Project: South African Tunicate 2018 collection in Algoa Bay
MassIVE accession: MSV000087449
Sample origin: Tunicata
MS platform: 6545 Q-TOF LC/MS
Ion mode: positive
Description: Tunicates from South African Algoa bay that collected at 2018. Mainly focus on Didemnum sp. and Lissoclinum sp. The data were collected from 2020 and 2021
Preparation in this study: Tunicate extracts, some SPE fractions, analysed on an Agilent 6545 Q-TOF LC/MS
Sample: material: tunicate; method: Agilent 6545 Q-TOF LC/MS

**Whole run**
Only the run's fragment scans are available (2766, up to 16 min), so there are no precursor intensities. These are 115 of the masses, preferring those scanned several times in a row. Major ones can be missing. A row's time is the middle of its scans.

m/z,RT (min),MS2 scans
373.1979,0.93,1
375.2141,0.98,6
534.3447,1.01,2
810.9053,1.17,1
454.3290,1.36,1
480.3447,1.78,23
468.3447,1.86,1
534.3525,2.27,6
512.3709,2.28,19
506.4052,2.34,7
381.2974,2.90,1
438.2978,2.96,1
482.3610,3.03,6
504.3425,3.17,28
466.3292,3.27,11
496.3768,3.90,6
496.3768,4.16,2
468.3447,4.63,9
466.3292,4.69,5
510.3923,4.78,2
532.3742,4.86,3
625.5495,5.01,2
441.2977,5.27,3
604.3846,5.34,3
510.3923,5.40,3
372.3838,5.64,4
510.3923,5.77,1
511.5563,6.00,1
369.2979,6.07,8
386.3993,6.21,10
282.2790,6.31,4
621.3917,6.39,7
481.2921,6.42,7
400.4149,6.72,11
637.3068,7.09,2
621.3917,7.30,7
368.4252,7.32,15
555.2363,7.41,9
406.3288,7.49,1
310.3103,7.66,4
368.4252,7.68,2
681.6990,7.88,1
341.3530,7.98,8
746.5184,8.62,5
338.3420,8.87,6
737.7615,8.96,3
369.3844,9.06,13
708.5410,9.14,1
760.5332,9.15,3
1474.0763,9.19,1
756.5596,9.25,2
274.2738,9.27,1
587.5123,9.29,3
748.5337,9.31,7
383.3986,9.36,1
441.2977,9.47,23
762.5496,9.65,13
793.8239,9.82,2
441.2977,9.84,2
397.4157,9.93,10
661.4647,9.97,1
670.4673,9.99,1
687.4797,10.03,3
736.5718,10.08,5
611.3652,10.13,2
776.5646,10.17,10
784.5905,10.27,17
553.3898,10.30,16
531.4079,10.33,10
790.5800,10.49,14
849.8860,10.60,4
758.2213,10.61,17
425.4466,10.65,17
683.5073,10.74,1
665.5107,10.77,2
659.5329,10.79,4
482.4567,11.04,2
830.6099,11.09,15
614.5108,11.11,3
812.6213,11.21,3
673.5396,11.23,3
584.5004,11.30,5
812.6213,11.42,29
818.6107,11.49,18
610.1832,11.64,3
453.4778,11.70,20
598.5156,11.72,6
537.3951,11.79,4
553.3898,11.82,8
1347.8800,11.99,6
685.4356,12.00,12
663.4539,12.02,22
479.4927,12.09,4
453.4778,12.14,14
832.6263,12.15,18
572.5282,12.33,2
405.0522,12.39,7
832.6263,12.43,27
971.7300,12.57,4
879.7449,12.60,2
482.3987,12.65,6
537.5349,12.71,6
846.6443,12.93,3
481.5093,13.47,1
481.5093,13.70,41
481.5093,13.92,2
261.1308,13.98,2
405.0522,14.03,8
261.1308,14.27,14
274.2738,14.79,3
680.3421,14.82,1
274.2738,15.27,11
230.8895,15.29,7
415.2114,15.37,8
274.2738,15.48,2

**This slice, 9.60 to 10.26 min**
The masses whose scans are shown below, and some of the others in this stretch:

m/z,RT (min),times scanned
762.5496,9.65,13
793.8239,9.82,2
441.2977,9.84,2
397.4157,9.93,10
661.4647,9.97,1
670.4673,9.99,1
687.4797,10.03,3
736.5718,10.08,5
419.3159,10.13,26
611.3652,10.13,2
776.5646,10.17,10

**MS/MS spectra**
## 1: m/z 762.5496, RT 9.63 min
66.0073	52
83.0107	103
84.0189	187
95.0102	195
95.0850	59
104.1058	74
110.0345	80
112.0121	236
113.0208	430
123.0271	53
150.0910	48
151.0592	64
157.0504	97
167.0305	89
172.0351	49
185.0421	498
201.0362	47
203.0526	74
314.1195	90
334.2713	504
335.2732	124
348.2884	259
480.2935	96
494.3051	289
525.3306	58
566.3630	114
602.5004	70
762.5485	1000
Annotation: Fragments with one fitting formula: 110.0345 C4H4N3O+, 95.0850 C7H11+. No confident formula. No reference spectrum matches.

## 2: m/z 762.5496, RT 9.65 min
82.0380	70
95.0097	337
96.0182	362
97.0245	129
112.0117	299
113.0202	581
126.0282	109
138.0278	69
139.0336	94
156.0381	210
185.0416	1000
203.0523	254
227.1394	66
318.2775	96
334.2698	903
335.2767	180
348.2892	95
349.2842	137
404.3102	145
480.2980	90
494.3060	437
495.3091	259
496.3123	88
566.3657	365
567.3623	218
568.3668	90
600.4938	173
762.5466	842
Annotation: Tentatively the lipid HexCer 36:3;O3 (C42H77NO9, [M+Na]+).
Fragment ions:
95.0097: C3H4NaO2+
113.0202: C3H6NaO3+
185.0416: C6H10NaO5+
203.0523: C6H12NaO6+
227.1394: C14H20NaO+
334.2698: C19H37NNaO2+
348.2892: C22H38NO2+
480.2980: C26H42NO7+
494.3060: C25H45NNaO7+
600.4938: C36H67NNaO4+
762.5466: C42H77NNaO9+ precursor

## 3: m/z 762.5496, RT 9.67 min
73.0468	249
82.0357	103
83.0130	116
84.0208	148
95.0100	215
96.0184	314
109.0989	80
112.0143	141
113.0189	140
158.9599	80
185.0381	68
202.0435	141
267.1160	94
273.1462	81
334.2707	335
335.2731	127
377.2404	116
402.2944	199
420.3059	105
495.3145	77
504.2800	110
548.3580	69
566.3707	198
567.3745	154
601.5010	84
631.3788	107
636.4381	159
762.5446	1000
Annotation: Fragments with one fitting formula: 96.0184 C3H2N3O+, 83.0130 C4H3O2+. No confident formula. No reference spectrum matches.

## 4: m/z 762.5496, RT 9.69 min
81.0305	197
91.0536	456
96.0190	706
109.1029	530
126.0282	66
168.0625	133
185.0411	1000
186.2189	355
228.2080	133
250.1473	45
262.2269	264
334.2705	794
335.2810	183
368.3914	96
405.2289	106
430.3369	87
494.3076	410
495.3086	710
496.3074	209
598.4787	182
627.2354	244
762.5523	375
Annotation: Fragments with one fitting formula: 96.0190 C3H2N3O+, 91.0536 C7H7+. Often a marker: 91.0536 (benzyl or tropylium); isomers are possible. No confident formula. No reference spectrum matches.

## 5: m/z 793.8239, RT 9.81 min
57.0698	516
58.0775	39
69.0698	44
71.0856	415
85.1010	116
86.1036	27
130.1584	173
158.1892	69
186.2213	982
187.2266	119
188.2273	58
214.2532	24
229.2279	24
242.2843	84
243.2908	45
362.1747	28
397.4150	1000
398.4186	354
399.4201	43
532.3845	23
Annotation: Best ion formula, uncertain: C50H105N4O2+. This scan alone may not settle the call.
Fragment ions:
57.0698: C4H9+
69.0698: C5H9+
71.0856: C5H11+
85.1010: C6H13+
130.1584: C8H20N+
186.2213: C12H28N+
242.2843: C16H36N+
397.4150: C25H53N2O+

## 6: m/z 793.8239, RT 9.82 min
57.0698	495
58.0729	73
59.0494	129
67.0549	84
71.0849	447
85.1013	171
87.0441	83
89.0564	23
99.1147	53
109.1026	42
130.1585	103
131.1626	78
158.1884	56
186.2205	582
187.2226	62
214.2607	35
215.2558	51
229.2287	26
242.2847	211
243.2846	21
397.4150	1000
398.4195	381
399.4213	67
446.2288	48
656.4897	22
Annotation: Best ion formula, uncertain: C50H105N4O2+. This scan alone may not settle the call.
Fragment ions:
57.0698: C4H9+
59.0494: C3H7O+
67.0549: C5H7+
71.0849: C5H11+
85.1013: C6H13+
87.0441: C4H7O2+
130.1585: C8H20N+
186.2205: C12H28N+
242.2847: C16H36N+
397.4150: C25H53N2O+

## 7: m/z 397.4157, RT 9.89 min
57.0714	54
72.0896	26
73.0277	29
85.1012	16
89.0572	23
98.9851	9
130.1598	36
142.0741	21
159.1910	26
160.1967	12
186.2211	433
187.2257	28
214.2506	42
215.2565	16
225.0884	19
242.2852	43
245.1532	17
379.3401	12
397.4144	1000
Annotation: Best ion formula, uncertain: C25H53N2O+.
Possible structures for C25H52N2O [M+H]+ (probability):
1,3-didodecylurea, CCCCCCCCCCCCNC(=O)NCCCCCCCCCCCC, p=0.38
1,1,3-tris(2-ethylhexyl)urea, CCCCC(CC)CNC(=O)N(CC(CC)CCCC)CC(CC)CCCC, p=0.04
3-dodecyl-1,1-dihexylurea, CCCCCCCCCCCCNC(=O)N(CCCCCC)CCCCCC, p=0.03
other, p=0.55
Fragment ions:
130.1598: C8H20N+
186.2211: C12H28N+
242.2852: C16H36N+
397.4144: C25H53N2O+ precursor

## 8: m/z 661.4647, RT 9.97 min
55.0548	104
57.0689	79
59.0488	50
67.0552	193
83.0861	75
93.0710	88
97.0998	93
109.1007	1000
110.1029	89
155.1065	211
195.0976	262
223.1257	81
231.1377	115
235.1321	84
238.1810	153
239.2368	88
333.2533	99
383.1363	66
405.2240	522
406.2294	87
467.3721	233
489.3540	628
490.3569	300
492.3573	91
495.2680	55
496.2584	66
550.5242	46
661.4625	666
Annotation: Best ion formula, uncertain: C37H66NaO8+.
Fragment ions:
55.0548: C4H7+
57.0689: C4H9+
59.0488: C3H7O+
67.0552: C5H7+
83.0861: C6H11+
109.1007: C8H13+
155.1065: C9H15O2+
231.1377: C15H19O2+
235.1321: C14H19O3+
239.2368: C16H31O+
405.2240: C21H34NaO6+
489.3540: C28H50NaO5+
661.4625: C37H66NaO8+ precursor

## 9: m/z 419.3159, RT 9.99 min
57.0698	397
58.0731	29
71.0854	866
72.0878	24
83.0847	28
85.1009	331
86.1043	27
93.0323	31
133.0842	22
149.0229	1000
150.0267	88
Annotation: Candidate ion formulas, none certain: C26H43O4+ 0.85. If right, neutral C26H42O4, [M+H]+. Assuming C26H43O4+: peaks explained: 149.0229 C8H5O3+, 85.1009 C6H13+, 71.0854 C5H11+, 57.0698 C4H9+. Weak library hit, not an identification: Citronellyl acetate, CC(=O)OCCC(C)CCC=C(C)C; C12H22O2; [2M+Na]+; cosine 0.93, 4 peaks.

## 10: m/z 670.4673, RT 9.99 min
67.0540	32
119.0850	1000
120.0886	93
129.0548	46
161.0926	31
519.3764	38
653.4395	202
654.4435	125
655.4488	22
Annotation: Best ion formula, uncertain: C40H64NO7+.
Fragment ions:
119.0850: C9H11+
129.0548: C6H9O3+
653.4395: C40H61O7+ (loss of NH3)

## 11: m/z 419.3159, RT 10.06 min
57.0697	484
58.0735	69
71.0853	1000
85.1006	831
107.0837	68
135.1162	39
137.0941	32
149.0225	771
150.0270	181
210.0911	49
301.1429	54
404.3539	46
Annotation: Candidate ion formulas, none certain: C26H43O4+ 0.87. If right, neutral C26H42O4, [M+H]+. Assuming C26H43O4+: fragment formulas: 149.0225 C8H5O3+, 85.1006 C6H13+, 71.0853 C5H11+, 57.0697 C4H9+. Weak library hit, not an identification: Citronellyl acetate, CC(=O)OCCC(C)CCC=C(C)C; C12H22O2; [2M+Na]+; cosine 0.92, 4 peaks.

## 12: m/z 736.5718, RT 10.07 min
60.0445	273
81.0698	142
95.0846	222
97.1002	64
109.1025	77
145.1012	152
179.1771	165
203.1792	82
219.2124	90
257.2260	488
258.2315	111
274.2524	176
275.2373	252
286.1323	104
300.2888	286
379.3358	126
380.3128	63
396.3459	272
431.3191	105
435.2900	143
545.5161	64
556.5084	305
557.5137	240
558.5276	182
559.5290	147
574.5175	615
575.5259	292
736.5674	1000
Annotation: Likely the lipid HexCer 37:3;O3 (C43H79NO9, [M+H-H2O]+).
Fragment ions:
60.0445: C2H6NO+
81.0698: C6H9+
95.0846: C7H11+
97.1002: C7H13+
145.1012: C11H13+
203.1792: C15H23+
257.2260: C19H29+
274.2524: C19H32N+
275.2373: C19H31O+
300.2888: C18H38NO2+
379.3358: C28H43+
396.3459: C24H46NO3+
556.5084: C37H66NO2+
557.5137: C34H69O5+
559.5290: C34H71O5+
574.5175: C37H68NO3+
575.5259: C34H71O6+
736.5674: C43H78NO8+ precursor

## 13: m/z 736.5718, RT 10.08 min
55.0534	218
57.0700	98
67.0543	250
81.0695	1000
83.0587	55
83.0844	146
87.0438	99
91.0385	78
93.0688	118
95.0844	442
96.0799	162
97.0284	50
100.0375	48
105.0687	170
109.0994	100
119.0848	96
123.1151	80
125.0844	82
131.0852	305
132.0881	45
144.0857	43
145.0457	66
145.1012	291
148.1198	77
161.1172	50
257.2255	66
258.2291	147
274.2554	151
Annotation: Best ion formula, uncertain: C43H78NO8+.
Fragment ions:
55.0534: C4H7+
57.0700: C4H9+
67.0543: C5H7+
81.0695: C6H9+
87.0438: C4H7O2+
91.0385: C3H7O3+
97.0284: C5H5O2+
119.0848: C9H11+
131.0852: C10H11+
145.1012: C11H13+
161.1172: C8H17O3+
257.2255: C19H29+

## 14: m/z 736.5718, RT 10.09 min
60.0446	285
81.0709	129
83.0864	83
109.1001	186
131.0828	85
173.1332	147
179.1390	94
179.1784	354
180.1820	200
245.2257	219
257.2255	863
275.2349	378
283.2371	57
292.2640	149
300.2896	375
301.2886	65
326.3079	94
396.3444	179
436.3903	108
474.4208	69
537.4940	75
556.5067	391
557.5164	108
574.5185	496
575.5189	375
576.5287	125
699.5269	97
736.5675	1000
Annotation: Tentatively the lipid HexCer 37:4;O2 (C43H77NO8, [M+H]+).
Fragment ions:
60.0446: C2H6NO+
83.0864: C6H11+
173.1332: C13H17+
179.1784: C13H23+
245.2257: C18H29+
257.2255: C19H29+
292.2640: C19H34NO+
300.2896: C18H38NO2+
301.2886: C22H37+
556.5067: C37H66NO2+
574.5185: C37H68NO3+
575.5189: C41H67O+
576.5287: C41H68O+•
736.5675: C43H78NO8+ precursor

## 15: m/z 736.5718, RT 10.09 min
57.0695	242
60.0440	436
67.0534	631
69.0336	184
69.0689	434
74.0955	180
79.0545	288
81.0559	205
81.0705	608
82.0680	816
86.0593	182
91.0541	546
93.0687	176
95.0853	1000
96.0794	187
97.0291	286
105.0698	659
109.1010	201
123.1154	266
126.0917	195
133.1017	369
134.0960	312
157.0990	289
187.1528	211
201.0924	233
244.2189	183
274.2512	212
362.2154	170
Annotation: Likely the lipid HexCer 37:3;O3 (C43H79NO9, [M+H-H2O]+). This scan alone may not settle the call.
Fragment ions:
57.0695: C4H9+
60.0440: C2H6NO+
67.0534: C5H7+
69.0336: C4H5O+
69.0689: C5H9+
74.0955: C4H12N+
79.0545: C6H7+
81.0705: C6H9+
86.0593: C4H8NO+
91.0541: C7H7+
95.0853: C7H11+
97.0291: C5H5O2+
105.0698: C8H9+
109.1010: C8H13+
126.0917: C7H12NO+
133.1017: C10H13+
134.0960: C9H12N+
244.2189: C18H28+•
274.2512: C19H32N+
362.2154: C17H32NO7+

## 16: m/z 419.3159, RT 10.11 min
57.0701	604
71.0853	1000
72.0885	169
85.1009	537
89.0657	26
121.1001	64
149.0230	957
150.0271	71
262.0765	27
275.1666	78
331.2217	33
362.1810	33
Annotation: Candidate ion formulas, none certain: C26H43O4+ 0.81. If right, neutral C26H42O4, [M+H]+. Assuming C26H43O4+: assigned product ions: 149.0230 C8H5O3+, 85.1009 C6H13+, 71.0853 C5H11+, 57.0701 C4H9+. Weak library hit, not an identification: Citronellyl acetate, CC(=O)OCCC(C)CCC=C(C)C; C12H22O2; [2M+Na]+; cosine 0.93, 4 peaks.

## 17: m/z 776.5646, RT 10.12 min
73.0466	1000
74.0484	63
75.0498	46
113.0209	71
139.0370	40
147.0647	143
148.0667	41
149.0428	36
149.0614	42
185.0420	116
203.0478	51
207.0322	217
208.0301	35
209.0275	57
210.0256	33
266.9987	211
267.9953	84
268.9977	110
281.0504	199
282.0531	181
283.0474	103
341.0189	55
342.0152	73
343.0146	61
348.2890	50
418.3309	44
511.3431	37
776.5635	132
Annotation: Reads as siloxane background ion.

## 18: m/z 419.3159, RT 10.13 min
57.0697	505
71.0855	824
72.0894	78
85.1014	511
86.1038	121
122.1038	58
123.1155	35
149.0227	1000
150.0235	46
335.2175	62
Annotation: Candidate ion formulas, none certain: C26H43O4+ 0.85. If right, neutral C26H42O4, [M+H]+. Assuming C26H43O4+: assigned ions: 149.0227 C8H5O3+, 85.1014 C6H13+, 71.0855 C5H11+, 57.0697 C4H9+. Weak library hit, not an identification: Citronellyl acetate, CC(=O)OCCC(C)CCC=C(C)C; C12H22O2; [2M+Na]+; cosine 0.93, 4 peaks.

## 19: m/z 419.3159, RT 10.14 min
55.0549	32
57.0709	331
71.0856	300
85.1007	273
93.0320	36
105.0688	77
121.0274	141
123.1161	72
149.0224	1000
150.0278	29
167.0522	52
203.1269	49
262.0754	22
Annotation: Diisononyl phthalate, C26H42O4, [M+H]+, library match (level 2). SMILES CC(C)CCCCCCOC(=O)c1ccccc1C(=O)OCCCCCCC(C)C Isomers are not excluded.
Fragment ions:
71.0856: C5H11+
85.1007: C6H13+
121.0274: C7H5O2+
149.0224: C8H5O3+

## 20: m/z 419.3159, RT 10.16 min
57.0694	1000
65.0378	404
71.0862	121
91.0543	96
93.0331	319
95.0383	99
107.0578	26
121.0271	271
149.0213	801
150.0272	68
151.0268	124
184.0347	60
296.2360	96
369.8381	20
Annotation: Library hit: Diisononyl phthalate; C26H42O4; [M+H]+; CC(C)CCCCCCOC(=O)c1ccccc1C(=O)OCCCCCCC(C)C. A positional isomer or stereoisomer could give the same spectrum.
Fragment ions:
57.0694: C4H9+
65.0378: C5H5+
71.0862: C5H11+
93.0331: C6H5O+

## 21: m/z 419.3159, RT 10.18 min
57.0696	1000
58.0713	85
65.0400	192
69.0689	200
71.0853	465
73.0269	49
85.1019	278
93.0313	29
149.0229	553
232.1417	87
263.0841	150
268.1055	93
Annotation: [M+H]+ of Diisononyl phthalate (C26H42O4); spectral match. C(CCCCOC(=O)c1ccccc1C(=O)OCCCCCCC(C)C)CC(C)C Stereochemistry is not determined.
Fragment ions:
57.0696: C4H9+
71.0853: C5H11+
85.1019: C6H13+
149.0229: C8H5O3+

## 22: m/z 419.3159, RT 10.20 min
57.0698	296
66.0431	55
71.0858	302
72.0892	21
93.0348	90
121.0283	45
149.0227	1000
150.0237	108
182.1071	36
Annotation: Diisononyl phthalate, C26H42O4, [M+H]+, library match (level 2). SMILES c1(C(=O)OCCCCCCC(C)C)ccccc1C(=O)OCCCCCCC(C)C No standard was run, so an isomer is possible.
Fragment ions:
57.0698: C4H9+
71.0858: C5H11+
121.0283: C7H5O2+
149.0227: C8H5O3+

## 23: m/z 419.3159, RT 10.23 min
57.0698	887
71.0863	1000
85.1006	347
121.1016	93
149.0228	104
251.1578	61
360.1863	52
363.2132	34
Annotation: C26H43O4+ fits the precursor's mass; [M+H]+ of C26H42O4. Structure not assigned.
Fragment ions:
57.0698: C4H9+
71.0863: C5H11+
85.1006: C6H13+
121.1016: C9H13+
149.0228: C8H5O3+

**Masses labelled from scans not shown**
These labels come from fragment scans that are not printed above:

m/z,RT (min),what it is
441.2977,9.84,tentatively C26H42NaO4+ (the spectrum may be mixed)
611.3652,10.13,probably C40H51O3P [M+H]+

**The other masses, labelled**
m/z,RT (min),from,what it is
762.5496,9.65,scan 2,"tentatively HexCer 36:3;O3, C42H77NO9 [M+Na]+"
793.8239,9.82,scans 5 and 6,tentatively C50H105N4O2+
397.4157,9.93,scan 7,tentatively C25H53N2O+
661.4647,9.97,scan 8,tentatively C37H66NaO8+
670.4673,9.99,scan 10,tentatively C40H64NO7+
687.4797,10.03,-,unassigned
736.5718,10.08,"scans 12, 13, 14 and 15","likely HexCer 37:3;O3, C43H79NO9 [M+H-H2O]+"
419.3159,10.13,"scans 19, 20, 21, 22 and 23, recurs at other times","putatively Diisononyl phthalate or an isomer, C26H42O4 [M+H]+, usually a lab contaminant (perhaps background, or a peak's tail)"
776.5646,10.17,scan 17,probably a siloxane background ion